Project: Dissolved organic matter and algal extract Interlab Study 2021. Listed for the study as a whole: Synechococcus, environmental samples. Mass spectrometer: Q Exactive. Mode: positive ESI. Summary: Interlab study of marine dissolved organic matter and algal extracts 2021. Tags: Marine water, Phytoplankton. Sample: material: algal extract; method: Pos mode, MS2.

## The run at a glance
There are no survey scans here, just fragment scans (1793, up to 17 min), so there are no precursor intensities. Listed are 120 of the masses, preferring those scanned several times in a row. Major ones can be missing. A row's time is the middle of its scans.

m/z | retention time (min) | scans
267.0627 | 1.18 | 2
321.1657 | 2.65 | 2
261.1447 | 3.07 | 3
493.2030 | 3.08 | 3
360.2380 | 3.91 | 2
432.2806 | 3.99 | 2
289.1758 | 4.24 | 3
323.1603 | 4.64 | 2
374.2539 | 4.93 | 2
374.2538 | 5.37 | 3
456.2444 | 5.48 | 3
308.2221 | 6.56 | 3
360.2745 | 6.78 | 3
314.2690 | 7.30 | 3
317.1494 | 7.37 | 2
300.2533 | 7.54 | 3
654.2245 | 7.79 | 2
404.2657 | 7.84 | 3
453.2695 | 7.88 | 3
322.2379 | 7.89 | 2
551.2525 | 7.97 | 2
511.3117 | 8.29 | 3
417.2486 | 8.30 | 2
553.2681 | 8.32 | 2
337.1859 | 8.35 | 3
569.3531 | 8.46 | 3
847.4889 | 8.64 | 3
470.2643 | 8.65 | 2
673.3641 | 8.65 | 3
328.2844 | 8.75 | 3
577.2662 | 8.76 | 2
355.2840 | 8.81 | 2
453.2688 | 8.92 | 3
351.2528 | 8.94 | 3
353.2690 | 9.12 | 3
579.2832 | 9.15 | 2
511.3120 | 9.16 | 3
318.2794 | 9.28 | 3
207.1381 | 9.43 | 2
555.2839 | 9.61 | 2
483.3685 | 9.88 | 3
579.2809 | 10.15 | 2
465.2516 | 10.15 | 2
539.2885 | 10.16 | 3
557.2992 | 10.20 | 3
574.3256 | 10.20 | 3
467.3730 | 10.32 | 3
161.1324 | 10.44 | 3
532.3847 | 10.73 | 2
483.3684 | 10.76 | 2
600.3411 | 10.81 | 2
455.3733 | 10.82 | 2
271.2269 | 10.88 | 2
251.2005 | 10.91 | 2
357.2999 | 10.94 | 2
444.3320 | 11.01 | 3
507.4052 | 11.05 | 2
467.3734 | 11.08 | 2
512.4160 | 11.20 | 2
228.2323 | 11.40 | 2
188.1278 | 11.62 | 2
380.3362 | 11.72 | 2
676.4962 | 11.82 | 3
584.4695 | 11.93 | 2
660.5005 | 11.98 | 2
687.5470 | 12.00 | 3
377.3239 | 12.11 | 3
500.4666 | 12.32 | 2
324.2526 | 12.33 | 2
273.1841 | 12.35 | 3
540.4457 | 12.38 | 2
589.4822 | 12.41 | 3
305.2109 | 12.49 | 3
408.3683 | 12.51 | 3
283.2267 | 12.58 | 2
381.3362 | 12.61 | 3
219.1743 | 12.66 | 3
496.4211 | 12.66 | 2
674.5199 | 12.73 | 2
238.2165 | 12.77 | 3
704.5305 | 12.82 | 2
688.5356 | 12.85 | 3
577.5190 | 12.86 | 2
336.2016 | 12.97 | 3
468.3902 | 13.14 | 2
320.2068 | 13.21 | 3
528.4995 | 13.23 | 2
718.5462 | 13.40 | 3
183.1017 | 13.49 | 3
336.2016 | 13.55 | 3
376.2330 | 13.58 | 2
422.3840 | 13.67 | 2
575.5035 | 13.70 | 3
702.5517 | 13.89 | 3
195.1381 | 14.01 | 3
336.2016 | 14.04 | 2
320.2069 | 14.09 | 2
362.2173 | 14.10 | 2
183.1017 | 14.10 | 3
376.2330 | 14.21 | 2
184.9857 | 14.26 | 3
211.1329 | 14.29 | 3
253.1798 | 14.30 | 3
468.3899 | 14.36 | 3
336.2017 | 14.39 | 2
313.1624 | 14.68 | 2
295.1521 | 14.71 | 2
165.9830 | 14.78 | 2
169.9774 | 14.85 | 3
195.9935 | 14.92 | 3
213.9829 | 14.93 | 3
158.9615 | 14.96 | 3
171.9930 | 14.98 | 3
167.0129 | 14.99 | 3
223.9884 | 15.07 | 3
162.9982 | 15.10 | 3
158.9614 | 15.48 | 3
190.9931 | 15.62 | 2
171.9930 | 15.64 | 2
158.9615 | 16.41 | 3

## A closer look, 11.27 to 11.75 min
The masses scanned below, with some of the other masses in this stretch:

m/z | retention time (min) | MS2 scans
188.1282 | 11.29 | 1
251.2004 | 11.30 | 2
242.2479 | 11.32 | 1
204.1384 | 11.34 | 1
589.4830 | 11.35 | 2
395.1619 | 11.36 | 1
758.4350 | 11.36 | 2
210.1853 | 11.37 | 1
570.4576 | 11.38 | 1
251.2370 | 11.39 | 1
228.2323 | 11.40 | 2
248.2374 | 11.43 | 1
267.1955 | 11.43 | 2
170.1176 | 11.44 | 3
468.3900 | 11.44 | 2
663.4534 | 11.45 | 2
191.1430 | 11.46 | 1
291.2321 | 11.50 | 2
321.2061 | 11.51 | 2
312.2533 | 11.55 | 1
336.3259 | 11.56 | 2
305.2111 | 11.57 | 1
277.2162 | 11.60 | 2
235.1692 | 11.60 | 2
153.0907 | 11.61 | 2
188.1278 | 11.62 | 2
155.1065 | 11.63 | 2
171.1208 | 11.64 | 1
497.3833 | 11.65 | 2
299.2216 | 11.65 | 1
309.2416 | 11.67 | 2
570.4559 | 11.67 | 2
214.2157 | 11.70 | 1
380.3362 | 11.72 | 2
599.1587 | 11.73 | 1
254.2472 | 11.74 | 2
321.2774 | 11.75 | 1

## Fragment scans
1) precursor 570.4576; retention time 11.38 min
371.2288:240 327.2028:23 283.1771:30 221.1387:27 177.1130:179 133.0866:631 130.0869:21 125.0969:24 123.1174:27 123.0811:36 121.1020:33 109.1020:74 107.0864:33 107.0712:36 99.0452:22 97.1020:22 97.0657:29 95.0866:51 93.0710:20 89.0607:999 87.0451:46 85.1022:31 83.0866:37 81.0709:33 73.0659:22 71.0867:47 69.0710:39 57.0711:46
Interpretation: C29H64NO9+; most likely C29H60O9 as [M+NH4]+. No structure assigned. Confidence 0.93. Likely class: Organooxygen compounds.
Possible structures for C29H60O9 [M+NH4]+ (probability):
  26% CCCCCCCCCCCC(C)OCCOCCOCCOCCOCCOCCOCCOCCO
  14% CCCCCCCCCCCCCOCCOCCOCCOCCOCCOCCOCCOCCO
  4% CCCCCCCCCCC(CC)OCCOCCOCCOCCOCCOCCOCCOCCO (in silico)
  3% CCCCCCC(CCCCCC)OCCOCCOCCOCCOCCOCCOCCOCCO (in silico)
  53% not listed
Peak assignments:
  m/z 57.0711 C4H9+
  m/z 71.0867 C5H11+
  m/z 87.0451 C4H7O2+
  m/z 89.0607 C4H9O2+
  m/z 95.0866 C7H11+
  m/z 109.1020 C8H13+
  m/z 177.1130 C8H17O4+
  m/z 371.2288 C16H35O9+

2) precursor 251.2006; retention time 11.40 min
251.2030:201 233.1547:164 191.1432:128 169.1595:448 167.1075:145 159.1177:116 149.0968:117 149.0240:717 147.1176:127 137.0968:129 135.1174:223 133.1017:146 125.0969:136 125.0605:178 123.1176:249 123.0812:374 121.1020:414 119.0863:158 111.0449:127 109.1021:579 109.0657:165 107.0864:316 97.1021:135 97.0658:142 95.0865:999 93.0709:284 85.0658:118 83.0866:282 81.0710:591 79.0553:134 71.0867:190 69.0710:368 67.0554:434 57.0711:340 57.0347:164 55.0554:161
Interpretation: Composition C16H27O2+; not identified further. Confidence 1.00.
Peak assignments:
  m/z 55.0554 C4H7+
  m/z 57.0347 C3H5O+
  m/z 57.0711 C4H9+
  m/z 67.0554 C5H7+
  m/z 69.0710 C5H9+
  m/z 71.0867 C5H11+
  m/z 79.0553 C6H7+
  m/z 81.0710 C6H9+
  m/z 83.0866 C6H11+
  m/z 85.0658 C5H9O+
  m/z 93.0709 C7H9+
  m/z 95.0865 C7H11+
  m/z 97.0658 C6H9O+
  m/z 97.1021 C7H13+
  m/z 107.0864 C8H11+
  m/z 109.0657 C7H9O+
  m/z 109.1021 C8H13+
  m/z 111.0449 C6H7O2+
  m/z 119.0863 C9H11+
  m/z 125.0605 C7H9O2+
  m/z 147.1176 C11H15+
  m/z 149.0968 C10H13O+
  m/z 167.1075 C10H15O2+ (loss of C6H12)
  m/z 169.1595 C11H21O+ (loss of C5H6O)
  m/z 251.2030 precursor

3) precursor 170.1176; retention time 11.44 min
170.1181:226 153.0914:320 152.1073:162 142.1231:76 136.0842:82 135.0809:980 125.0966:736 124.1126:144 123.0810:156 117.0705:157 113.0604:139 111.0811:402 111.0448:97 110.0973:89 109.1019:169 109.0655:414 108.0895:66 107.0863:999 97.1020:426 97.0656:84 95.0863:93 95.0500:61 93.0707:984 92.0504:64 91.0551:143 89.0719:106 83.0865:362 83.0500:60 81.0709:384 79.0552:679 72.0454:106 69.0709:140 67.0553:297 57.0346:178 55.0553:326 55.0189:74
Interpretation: Composition C9H16NO2+; not identified further. Confidence 1.00.
Peak assignments:
  m/z 55.0189 C3H3O+
  m/z 55.0553 C4H7+
  m/z 57.0346 C3H5O+
  m/z 67.0553 C5H7+
  m/z 69.0709 C5H9+
  m/z 72.0454 C3H6NO+ (loss of C6H10O)
  m/z 79.0552 C6H7+ (loss of C3H9NO2)
  m/z 81.0709 C6H9+ (loss of C3H7NO2)
  m/z 83.0500 C5H7O+ (loss of C4H9NO)
  m/z 83.0865 C6H11+ (loss of C3H5NO2)
  m/z 91.0551 C7H7+
  m/z 92.0504 C6H6N+
  m/z 93.0707 C7H9+ (loss of C2H7NO2)
  m/z 95.0500 C6H7O+ (loss of C3H9NO)
  m/z 95.0863 C7H11+ (loss of C2H5NO2)
  m/z 97.0656 C6H9O+ (loss of C3H7NO)
  m/z 97.1020 C7H13+ (loss of C2H3NO2)
  m/z 107.0863 C8H11+ (loss of CH5NO2)
  m/z 109.0655 C7H9O+ (loss of C2H7NO)
  m/z 109.1019 C8H13+ (loss of CH3NO2)
  m/z 110.0973 C7H12N+ (loss of C2H4O2)
  m/z 111.0448 C6H7O2+ (loss of C3H9N)
  m/z 111.0811 C7H11O+ (loss of C2H5NO)
  m/z 113.0604 C6H9O2+ (loss of C3H7N)
  m/z 117.0705 C9H9+ (loss of 2 H2O + NH3)
  m/z 124.1126 C8H14N+ (loss of CH2O2)
  m/z 135.0809 C9H11O+ (loss of H2O + NH3)
  m/z 142.1231 C8H16NO+ (loss of CO)
  m/z 152.1073 C9H14NO+ (loss of H2O)
  m/z 153.0914 C9H13O2+ (loss of NH3)
  m/z 170.1181 precursor

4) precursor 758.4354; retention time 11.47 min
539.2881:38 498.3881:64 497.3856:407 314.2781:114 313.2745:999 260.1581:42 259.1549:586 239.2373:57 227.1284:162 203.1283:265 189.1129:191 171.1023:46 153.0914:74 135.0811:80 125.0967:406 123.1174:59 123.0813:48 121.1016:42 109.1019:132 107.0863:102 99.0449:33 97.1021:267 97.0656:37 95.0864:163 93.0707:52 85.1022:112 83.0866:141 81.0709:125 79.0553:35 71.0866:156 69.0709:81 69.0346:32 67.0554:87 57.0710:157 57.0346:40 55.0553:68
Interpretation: C35H68NO14S+; most likely C35H64O14S as [M+NH4]+. No structure assigned. Confidence 0.93. Likely class: Glycerolipids.
Peak assignments:
  m/z 55.0553 C4H7+
  m/z 57.0346 C3H5O+
  m/z 57.0710 C4H9+
  m/z 67.0554 C5H7+
  m/z 69.0709 C5H9+
  m/z 71.0866 C5H11+
  m/z 81.0709 C6H9+
  m/z 83.0866 C6H11+
  m/z 85.1022 C6H13+
  m/z 93.0707 C7H9+
  m/z 95.0864 C7H11+
  m/z 97.1021 C7H13+
  m/z 107.0863 C8H11+
  m/z 109.1019 C8H13+
  m/z 135.0811 C9H11O+
  m/z 153.0914 C9H13O2+
  m/z 171.1023 C9H15O3+
  m/z 189.1129 C9H17O4+
  m/z 203.1283 C10H19O4+
  m/z 227.1284 C12H19O4+
  m/z 259.1549 C13H23O5+
  m/z 313.2745 C19H37O3+

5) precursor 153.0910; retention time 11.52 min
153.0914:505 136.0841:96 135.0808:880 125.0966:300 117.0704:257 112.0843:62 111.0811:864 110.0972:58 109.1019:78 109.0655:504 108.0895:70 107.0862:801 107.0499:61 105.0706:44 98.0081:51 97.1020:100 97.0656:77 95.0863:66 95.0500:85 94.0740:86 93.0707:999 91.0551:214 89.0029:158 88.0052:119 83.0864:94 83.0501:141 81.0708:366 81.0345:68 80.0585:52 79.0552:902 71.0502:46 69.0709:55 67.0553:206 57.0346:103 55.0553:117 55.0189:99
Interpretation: Composition C9H13O2+; not identified further. Confidence 1.00.
Peak assignments:
  m/z 55.0189 C3H3O+ (loss of C6H10O)
  m/z 55.0553 C4H7+ (loss of C5H6O2)
  m/z 57.0346 C3H5O+ (loss of C6H8O)
  m/z 67.0553 C5H7+ (loss of C4H6O2)
  m/z 69.0709 C5H9+ (loss of C4H4O2)
  m/z 71.0502 C4H7O+ (loss of C5H6O)
  m/z 79.0552 C6H7+ (loss of C3H6O2)
  m/z 81.0345 C5H5O+ (loss of C4H8O)
  m/z 81.0708 C6H9+ (loss of C3H4O2)
  m/z 83.0501 C5H7O+ (loss of C4H6O)
  m/z 83.0864 C6H11+ (loss of C3H2O2)
  m/z 91.0551 C7H7+ (loss of C2H6O2)
  m/z 93.0707 C7H9+ (loss of C2H4O2)
  m/z 95.0500 C6H7O+ (loss of C3H6O)
  m/z 95.0863 C7H11+ (loss of C2H2O2)
  m/z 97.0656 C6H9O+ (loss of C3H4O)
  m/z 97.1020 C7H13+ (loss of C2O2)
  m/z 105.0706 C8H9+ (loss of CH4O2)
  m/z 107.0499 C7H7O+ (loss of C2H6O)
  m/z 107.0862 C8H11+ (loss of CH2O2)
  m/z 109.0655 C7H9O+ (loss of C2H4O)
  m/z 109.1019 C8H13+ (loss of CO2)
  m/z 111.0811 C7H11O+ (loss of C2H2O)
  m/z 117.0704 C9H9+ (loss of 2 H2O)
  m/z 135.0808 C9H11O+ (loss of H2O)
  m/z 153.0914 precursor

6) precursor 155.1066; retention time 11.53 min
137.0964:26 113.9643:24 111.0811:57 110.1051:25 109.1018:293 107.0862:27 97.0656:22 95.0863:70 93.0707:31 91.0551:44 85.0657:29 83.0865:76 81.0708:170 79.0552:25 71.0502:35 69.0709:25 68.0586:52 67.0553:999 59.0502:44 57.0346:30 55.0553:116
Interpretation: Composition C9H15O2+; not identified further. Confidence 1.00.
Peak assignments:
  m/z 55.0553 C4H7+
  m/z 59.0502 C3H7O+ (loss of C6H8O)
  m/z 67.0553 C5H7+ (loss of C4H8O2)
  m/z 81.0708 C6H9+ (loss of C3H6O2)
  m/z 83.0865 C6H11+ (loss of C3H4O2)
  m/z 91.0551 C7H7+
  m/z 95.0863 C7H11+ (loss of C2H4O2)
  m/z 109.1018 C8H13+ (loss of CH2O2)
  m/z 111.0811 C7H11O+ (loss of C2H4O)

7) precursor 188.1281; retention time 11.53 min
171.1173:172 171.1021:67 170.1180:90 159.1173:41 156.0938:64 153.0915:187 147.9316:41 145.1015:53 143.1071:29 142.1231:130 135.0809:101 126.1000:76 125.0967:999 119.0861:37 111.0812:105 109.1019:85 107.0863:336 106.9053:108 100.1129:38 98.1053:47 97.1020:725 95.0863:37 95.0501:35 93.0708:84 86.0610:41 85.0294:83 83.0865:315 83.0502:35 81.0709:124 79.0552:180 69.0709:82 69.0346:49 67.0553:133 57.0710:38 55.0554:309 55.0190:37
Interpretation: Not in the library, but it fragments like Azelaic acid (O=C(O)CCCCCCCC(=O)O) offset by -0.9840 = +HN -O. Likely C9H17NO3, observed as [M+H]+. Likely change: O replaced by NH (such as acid to amide). The link is tentative.
Peak assignments:
  m/z 55.0190 C3H3O+
  m/z 55.0554 C4H7+
  m/z 67.0553 C5H7+
  m/z 69.0346 C4H5O+
  m/z 69.0709 C5H9+
  m/z 79.0552 C6H7+
  m/z 81.0709 C6H9+
  m/z 83.0502 C5H7O+
  m/z 83.0865 C6H11+
  m/z 85.0294 C4H5O2+
  m/z 86.0610 C4H8NO+
  m/z 93.0708 C7H9+
  m/z 97.1020 C7H13+ (loss of C2H5NO3)
  m/z 100.1129 C6H14N+ (loss of C3H4O3)
  m/z 107.0863 C8H11+
  m/z 109.1019 C8H13+ (loss of CH5NO3)
  m/z 111.0812 C7H11O+ (loss of C2H7NO2)
  m/z 135.0809 C9H11O+ (loss of 2 H2O + NH3)
  m/z 142.1231 C8H16NO+ (loss of CH2O2)
  m/z 143.1071 C8H15O2+ (loss of CH3NO)
  m/z 153.0915 C9H13O2+ (loss of H2O + NH3)
  m/z 170.1180 C9H16NO2+ (loss of H2O)
  m/z 171.1021 C9H15O3+ (loss of NH3)

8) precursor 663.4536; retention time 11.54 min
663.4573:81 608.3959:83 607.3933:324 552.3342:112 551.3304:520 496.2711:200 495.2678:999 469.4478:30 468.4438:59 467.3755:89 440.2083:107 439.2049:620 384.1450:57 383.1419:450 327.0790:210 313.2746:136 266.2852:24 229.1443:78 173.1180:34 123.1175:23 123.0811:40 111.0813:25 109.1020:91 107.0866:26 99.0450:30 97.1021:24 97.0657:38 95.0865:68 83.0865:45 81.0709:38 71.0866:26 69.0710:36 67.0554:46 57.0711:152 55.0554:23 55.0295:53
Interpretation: [M+H]+ of C42H63O4P. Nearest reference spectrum Tris(2,4-di-tert-butylphenyl)phosphate, CC(C)(C)c1ccc(OP(=O)(Oc2ccc(C(C)(C)C)cc2C(C)(C)C)Oc2ccc(C(C)(C)C)cc2C(C)(C)C)c(C(C)(C)C)c1; the fit is partial, so an isomer is as likely.
Peak assignments:
  m/z 327.0790 C18H16O4P+
  m/z 383.1419 C22H24O4P+
  m/z 439.2049 C26H32O4P+
  m/z 495.2678 C30H40O4P+
  m/z 551.3304 C34H48O4P+
  m/z 607.3933 C38H56O4P+ (loss of C4H8)
  m/z 663.4573 precursor

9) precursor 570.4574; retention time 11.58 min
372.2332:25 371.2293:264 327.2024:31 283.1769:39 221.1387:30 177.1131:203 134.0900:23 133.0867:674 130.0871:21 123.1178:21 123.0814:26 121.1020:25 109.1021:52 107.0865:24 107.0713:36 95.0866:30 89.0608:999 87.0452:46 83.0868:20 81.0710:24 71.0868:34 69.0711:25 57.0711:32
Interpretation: C29H64NO9+; most likely C29H60O9 as [M+NH4]+. No structure assigned. Confidence 0.94. Likely class: Organooxygen compounds.
Possible structures for C29H60O9 [M+NH4]+ (probability):
  26% CCCCCCCCCCCC(C)OCCOCCOCCOCCOCCOCCOCCOCCO
  14% CCCCCCCCCCCCCOCCOCCOCCOCCOCCOCCOCCOCCO
  4% CCCCCCCCCCC(CC)OCCOCCOCCOCCOCCOCCOCCOCCO (in silico)
  3% CCCCCCC(CCCCCC)OCCOCCOCCOCCOCCOCCOCCOCCO (in silico)
  53% not listed
Peak assignments:
  m/z 87.0452 C4H7O2+
  m/z 89.0608 C4H9O2+
  m/z 109.1021 C8H13+
  m/z 177.1131 C8H17O4+
  m/z 371.2293 C16H35O9+

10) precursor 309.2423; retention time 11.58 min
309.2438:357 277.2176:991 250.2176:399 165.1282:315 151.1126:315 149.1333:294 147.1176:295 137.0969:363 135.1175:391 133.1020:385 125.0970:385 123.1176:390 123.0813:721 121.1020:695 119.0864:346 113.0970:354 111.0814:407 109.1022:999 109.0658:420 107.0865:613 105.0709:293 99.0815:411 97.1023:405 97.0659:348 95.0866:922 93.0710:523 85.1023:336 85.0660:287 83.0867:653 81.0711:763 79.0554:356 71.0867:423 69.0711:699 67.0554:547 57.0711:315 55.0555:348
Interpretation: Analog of FA 18:3;O; mass difference +14.0157, +CH2. Formula C19H32O3, [M+H]+. Reads as one more CH2 (methylated form or homolog). The formula is firmer than the structure.
Peak assignments:
  m/z 55.0555 C4H7+
  m/z 57.0711 C4H9+
  m/z 67.0554 C5H7+
  m/z 69.0711 C5H9+
  m/z 71.0867 C5H11+
  m/z 79.0554 C6H7+
  m/z 81.0711 C6H9+
  m/z 83.0867 C6H11+
  m/z 85.0660 C5H9O+
  m/z 85.1023 C6H13+
  m/z 93.0710 C7H9+
  m/z 95.0866 C7H11+
  m/z 97.0659 C6H9O+
  m/z 97.1023 C7H13+
  m/z 99.0815 C6H11O+
  m/z 105.0709 C8H9+
  m/z 107.0865 C8H11+
  m/z 109.0658 C7H9O+
  m/z 109.1022 C8H13+
  m/z 111.0814 C7H11O+
  m/z 113.0970 C7H13O+
  m/z 119.0864 C9H11+
  m/z 147.1176 C11H15+
  m/z 149.1333 C11H17+
  m/z 151.1126 C10H15O+
  m/z 165.1282 C11H17O+
  m/z 277.2176 C18H29O2+ (loss of CH4O)
  m/z 309.2438 precursor

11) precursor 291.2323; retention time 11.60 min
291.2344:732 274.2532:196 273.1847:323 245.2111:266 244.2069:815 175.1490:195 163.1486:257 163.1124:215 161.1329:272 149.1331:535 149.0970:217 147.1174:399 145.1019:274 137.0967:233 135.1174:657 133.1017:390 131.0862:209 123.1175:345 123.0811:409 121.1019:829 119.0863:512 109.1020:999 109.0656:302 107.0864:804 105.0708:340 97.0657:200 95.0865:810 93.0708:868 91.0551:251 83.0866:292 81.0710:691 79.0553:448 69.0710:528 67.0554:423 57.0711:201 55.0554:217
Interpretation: Composition C19H31O2+; not identified further. Confidence 1.00. Likely class: Fatty Acyls.
Peak assignments:
  m/z 55.0554 C4H7+
  m/z 57.0711 C4H9+
  m/z 67.0554 C5H7+
  m/z 69.0710 C5H9+
  m/z 79.0553 C6H7+
  m/z 81.0710 C6H9+
  m/z 83.0866 C6H11+
  m/z 91.0551 C7H7+
  m/z 93.0708 C7H9+
  m/z 95.0865 C7H11+
  m/z 97.0657 C6H9O+
  m/z 105.0708 C8H9+
  m/z 107.0864 C8H11+
  m/z 109.0656 C7H9O+
  m/z 109.1020 C8H13+
  m/z 119.0863 C9H11+
  m/z 131.0862 C10H11+
  m/z 145.1019 C11H13+
  m/z 147.1174 C11H15+
  m/z 149.0970 C10H13O+
  m/z 149.1331 C11H17+
  m/z 161.1329 C12H17+
  m/z 163.1124 C11H15O+
  m/z 163.1486 C12H19+
  m/z 175.1490 C13H19+
  m/z 291.2344 precursor

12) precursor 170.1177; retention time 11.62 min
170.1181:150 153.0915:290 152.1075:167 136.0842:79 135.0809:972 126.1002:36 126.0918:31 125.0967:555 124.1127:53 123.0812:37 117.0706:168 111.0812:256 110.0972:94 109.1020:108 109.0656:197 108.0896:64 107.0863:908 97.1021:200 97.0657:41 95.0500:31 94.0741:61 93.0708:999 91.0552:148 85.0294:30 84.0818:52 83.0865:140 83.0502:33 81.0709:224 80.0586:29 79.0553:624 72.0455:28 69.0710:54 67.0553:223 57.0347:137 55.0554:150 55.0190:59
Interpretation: Composition C9H16NO2+; not identified further. Confidence 1.00.
Peak assignments:
  m/z 55.0190 C3H3O+
  m/z 55.0554 C4H7+
  m/z 57.0347 C3H5O+
  m/z 67.0553 C5H7+
  m/z 69.0710 C5H9+
  m/z 79.0553 C6H7+ (loss of C3H9NO2)
  m/z 81.0709 C6H9+ (loss of C3H7NO2)
  m/z 83.0865 C6H11+ (loss of C3H5NO2)
  m/z 84.0818 C5H10N+ (loss of C4H6O2)
  m/z 91.0552 C7H7+
  m/z 93.0708 C7H9+ (loss of C2H7NO2)
  m/z 97.0657 C6H9O+ (loss of C3H7NO)
  m/z 97.1021 C7H13+ (loss of C2H3NO2)
  m/z 107.0863 C8H11+ (loss of CH5NO2)
  m/z 109.0656 C7H9O+ (loss of C2H7NO)
  m/z 109.1020 C8H13+ (loss of CH3NO2)
  m/z 110.0972 C7H12N+ (loss of C2H4O2)
  m/z 111.0812 C7H11O+ (loss of C2H5NO)
  m/z 117.0706 C9H9+ (loss of 2 H2O + NH3)
  m/z 124.1127 C8H14N+ (loss of CH2O2)
  m/z 135.0809 C9H11O+ (loss of H2O + NH3)
  m/z 152.1075 C9H14NO+ (loss of H2O)
  m/z 153.0915 C9H13O2+ (loss of NH3)
  m/z 170.1181 precursor

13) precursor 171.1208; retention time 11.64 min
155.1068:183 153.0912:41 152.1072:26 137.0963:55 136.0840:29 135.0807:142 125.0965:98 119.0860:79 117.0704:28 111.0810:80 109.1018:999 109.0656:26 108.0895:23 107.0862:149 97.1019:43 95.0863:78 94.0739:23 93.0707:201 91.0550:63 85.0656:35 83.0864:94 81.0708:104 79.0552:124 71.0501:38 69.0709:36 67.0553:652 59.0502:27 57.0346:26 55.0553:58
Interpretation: Composition C9H16NO2+; not identified further. The selected precursor is its M+1 isotope peak. Confidence 0.98.

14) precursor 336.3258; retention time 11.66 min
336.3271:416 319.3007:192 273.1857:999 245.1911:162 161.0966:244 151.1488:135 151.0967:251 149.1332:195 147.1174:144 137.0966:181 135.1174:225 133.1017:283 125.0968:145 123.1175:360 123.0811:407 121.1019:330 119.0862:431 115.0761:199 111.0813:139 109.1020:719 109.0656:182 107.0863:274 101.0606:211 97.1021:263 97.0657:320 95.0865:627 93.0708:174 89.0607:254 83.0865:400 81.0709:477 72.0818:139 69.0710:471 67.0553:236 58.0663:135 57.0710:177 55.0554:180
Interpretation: Tentative composition C22H42NO+. Confidence 0.78.
Peak assignments:
  m/z 55.0554 C4H7+
  m/z 57.0710 C4H9+
  m/z 58.0663 C3H8N+
  m/z 67.0553 C5H7+
  m/z 69.0710 C5H9+
  m/z 72.0818 C4H10N+
  m/z 81.0709 C6H9+
  m/z 83.0865 C6H11+
  m/z 93.0708 C7H9+
  m/z 95.0865 C7H11+
  m/z 97.0657 C6H9O+
  m/z 97.1021 C7H13+
  m/z 107.0863 C8H11+
  m/z 109.0656 C7H9O+
  m/z 109.1020 C8H13+
  m/z 111.0813 C7H11O+
  m/z 119.0862 C9H11+
  m/z 147.1174 C11H15+
  m/z 149.1332 C11H17+
  m/z 151.1488 C11H19+
  m/z 319.3007 C22H39O+ (loss of NH3)
  m/z 336.3271 precursor

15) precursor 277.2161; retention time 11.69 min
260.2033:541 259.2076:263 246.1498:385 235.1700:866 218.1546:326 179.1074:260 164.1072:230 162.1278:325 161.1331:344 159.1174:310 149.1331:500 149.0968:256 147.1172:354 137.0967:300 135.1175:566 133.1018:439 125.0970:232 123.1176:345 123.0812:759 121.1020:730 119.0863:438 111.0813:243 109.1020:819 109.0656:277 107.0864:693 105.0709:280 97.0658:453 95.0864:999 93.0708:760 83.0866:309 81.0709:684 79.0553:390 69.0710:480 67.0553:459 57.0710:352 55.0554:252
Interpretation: Tentative: FA 18:4 (C18H28O2, [M+H]+).
Peak assignments:
  m/z 55.0554 C4H7+
  m/z 57.0710 C4H9+
  m/z 67.0553 C5H7+
  m/z 69.0710 C5H9+
  m/z 79.0553 C6H7+
  m/z 81.0709 C6H9+
  m/z 83.0866 C6H11+
  m/z 93.0708 C7H9+
  m/z 95.0864 C7H11+
  m/z 97.0658 C6H9O+
  m/z 105.0709 C8H9+
  m/z 107.0864 C8H11+
  m/z 109.0656 C7H9O+
  m/z 109.1020 C8H13+
  m/z 111.0813 C7H11O+
  m/z 119.0863 C9H11+
  m/z 147.1172 C11H15+
  m/z 149.1331 C11H17+
  m/z 159.1174 C12H15+
  m/z 161.1331 C12H17+
  m/z 235.1700 C15H23O2+ (loss of C3H6)
  m/z 259.2076 C18H27O+ (loss of H2O)

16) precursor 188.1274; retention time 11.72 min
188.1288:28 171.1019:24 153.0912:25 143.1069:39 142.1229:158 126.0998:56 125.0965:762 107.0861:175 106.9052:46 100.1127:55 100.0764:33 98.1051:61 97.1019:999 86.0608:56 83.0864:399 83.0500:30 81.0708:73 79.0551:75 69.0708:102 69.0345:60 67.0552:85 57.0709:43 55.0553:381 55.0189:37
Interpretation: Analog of Azelaic acid (O=C(O)CCCCCCCC(=O)O); mass difference -0.9840, +HN -O. Likely C9H17NO3, observed as [M+H]+. Most simply O replaced by NH (such as acid to amide), position undetermined.
Peak assignments:
  m/z 55.0189 C3H3O+
  m/z 55.0553 C4H7+
  m/z 67.0552 C5H7+
  m/z 69.0345 C4H5O+
  m/z 69.0708 C5H9+
  m/z 79.0551 C6H7+
  m/z 81.0708 C6H9+
  m/z 83.0500 C5H7O+
  m/z 83.0864 C6H11+
  m/z 86.0608 C4H8NO+
  m/z 97.1019 C7H13+ (loss of C2H5NO3)
  m/z 100.1127 C6H14N+ (loss of C3H4O3)
  m/z 107.0861 C8H11+
  m/z 142.1229 C8H16NO+ (loss of CH2O2)
  m/z 143.1069 C8H15O2+ (loss of CH3NO)
  m/z 153.0912 C9H13O2+ (loss of H2O + NH3)
  m/z 171.1019 C9H15O3+ (loss of NH3)
  m/z 188.1288 precursor

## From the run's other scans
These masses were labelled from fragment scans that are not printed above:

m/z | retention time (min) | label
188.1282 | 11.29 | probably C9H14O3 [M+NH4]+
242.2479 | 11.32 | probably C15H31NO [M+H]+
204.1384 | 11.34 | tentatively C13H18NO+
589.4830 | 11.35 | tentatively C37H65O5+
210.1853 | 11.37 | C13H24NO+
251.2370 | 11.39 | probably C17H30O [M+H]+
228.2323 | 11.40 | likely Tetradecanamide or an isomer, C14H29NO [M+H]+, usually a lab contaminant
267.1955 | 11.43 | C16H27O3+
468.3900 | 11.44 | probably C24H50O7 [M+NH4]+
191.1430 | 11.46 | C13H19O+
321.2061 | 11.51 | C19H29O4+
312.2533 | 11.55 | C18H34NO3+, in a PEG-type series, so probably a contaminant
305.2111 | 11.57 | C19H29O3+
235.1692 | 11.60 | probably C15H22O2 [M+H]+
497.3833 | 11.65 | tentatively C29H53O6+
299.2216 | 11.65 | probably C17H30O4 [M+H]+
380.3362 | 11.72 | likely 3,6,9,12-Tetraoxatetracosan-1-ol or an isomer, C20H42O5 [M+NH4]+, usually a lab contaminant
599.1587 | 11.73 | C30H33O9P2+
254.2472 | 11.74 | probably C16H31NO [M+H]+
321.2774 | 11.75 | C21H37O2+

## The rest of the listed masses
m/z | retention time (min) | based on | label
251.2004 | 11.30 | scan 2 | C16H27O2+
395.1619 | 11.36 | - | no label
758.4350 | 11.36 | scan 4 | probably C35H64O14S [M+NH4]+
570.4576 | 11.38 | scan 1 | probably C29H60O9 [M+NH4]+
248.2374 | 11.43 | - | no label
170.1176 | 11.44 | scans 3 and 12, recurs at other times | C9H16NO2+ (perhaps background, or a peak's tail)
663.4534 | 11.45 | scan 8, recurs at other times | tentatively Tris(2,4-di-tert-butylphenyl)phosphate or an isomer, C42H63O4P [M+H]+, usually a lab contaminant (perhaps background, or a peak's tail)
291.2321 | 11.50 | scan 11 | C19H31O2+
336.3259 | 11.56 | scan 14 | tentatively C22H42NO+
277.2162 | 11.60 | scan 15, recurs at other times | tentatively FA 18:4 or an isomer, C18H28O2 [M+H]+ (perhaps background, or a peak's tail)
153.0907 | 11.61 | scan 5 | C9H13O2+
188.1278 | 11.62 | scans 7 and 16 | probably C9H17NO3 [M+H]+
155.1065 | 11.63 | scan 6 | C9H15O2+
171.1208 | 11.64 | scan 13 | perhaps an isotope peak of C9H16NO2+
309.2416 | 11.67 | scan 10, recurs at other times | probably C19H32O3 [M+H]+ (perhaps background, or a peak's tail)
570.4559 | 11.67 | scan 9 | probably C29H60O9 [M+NH4]+
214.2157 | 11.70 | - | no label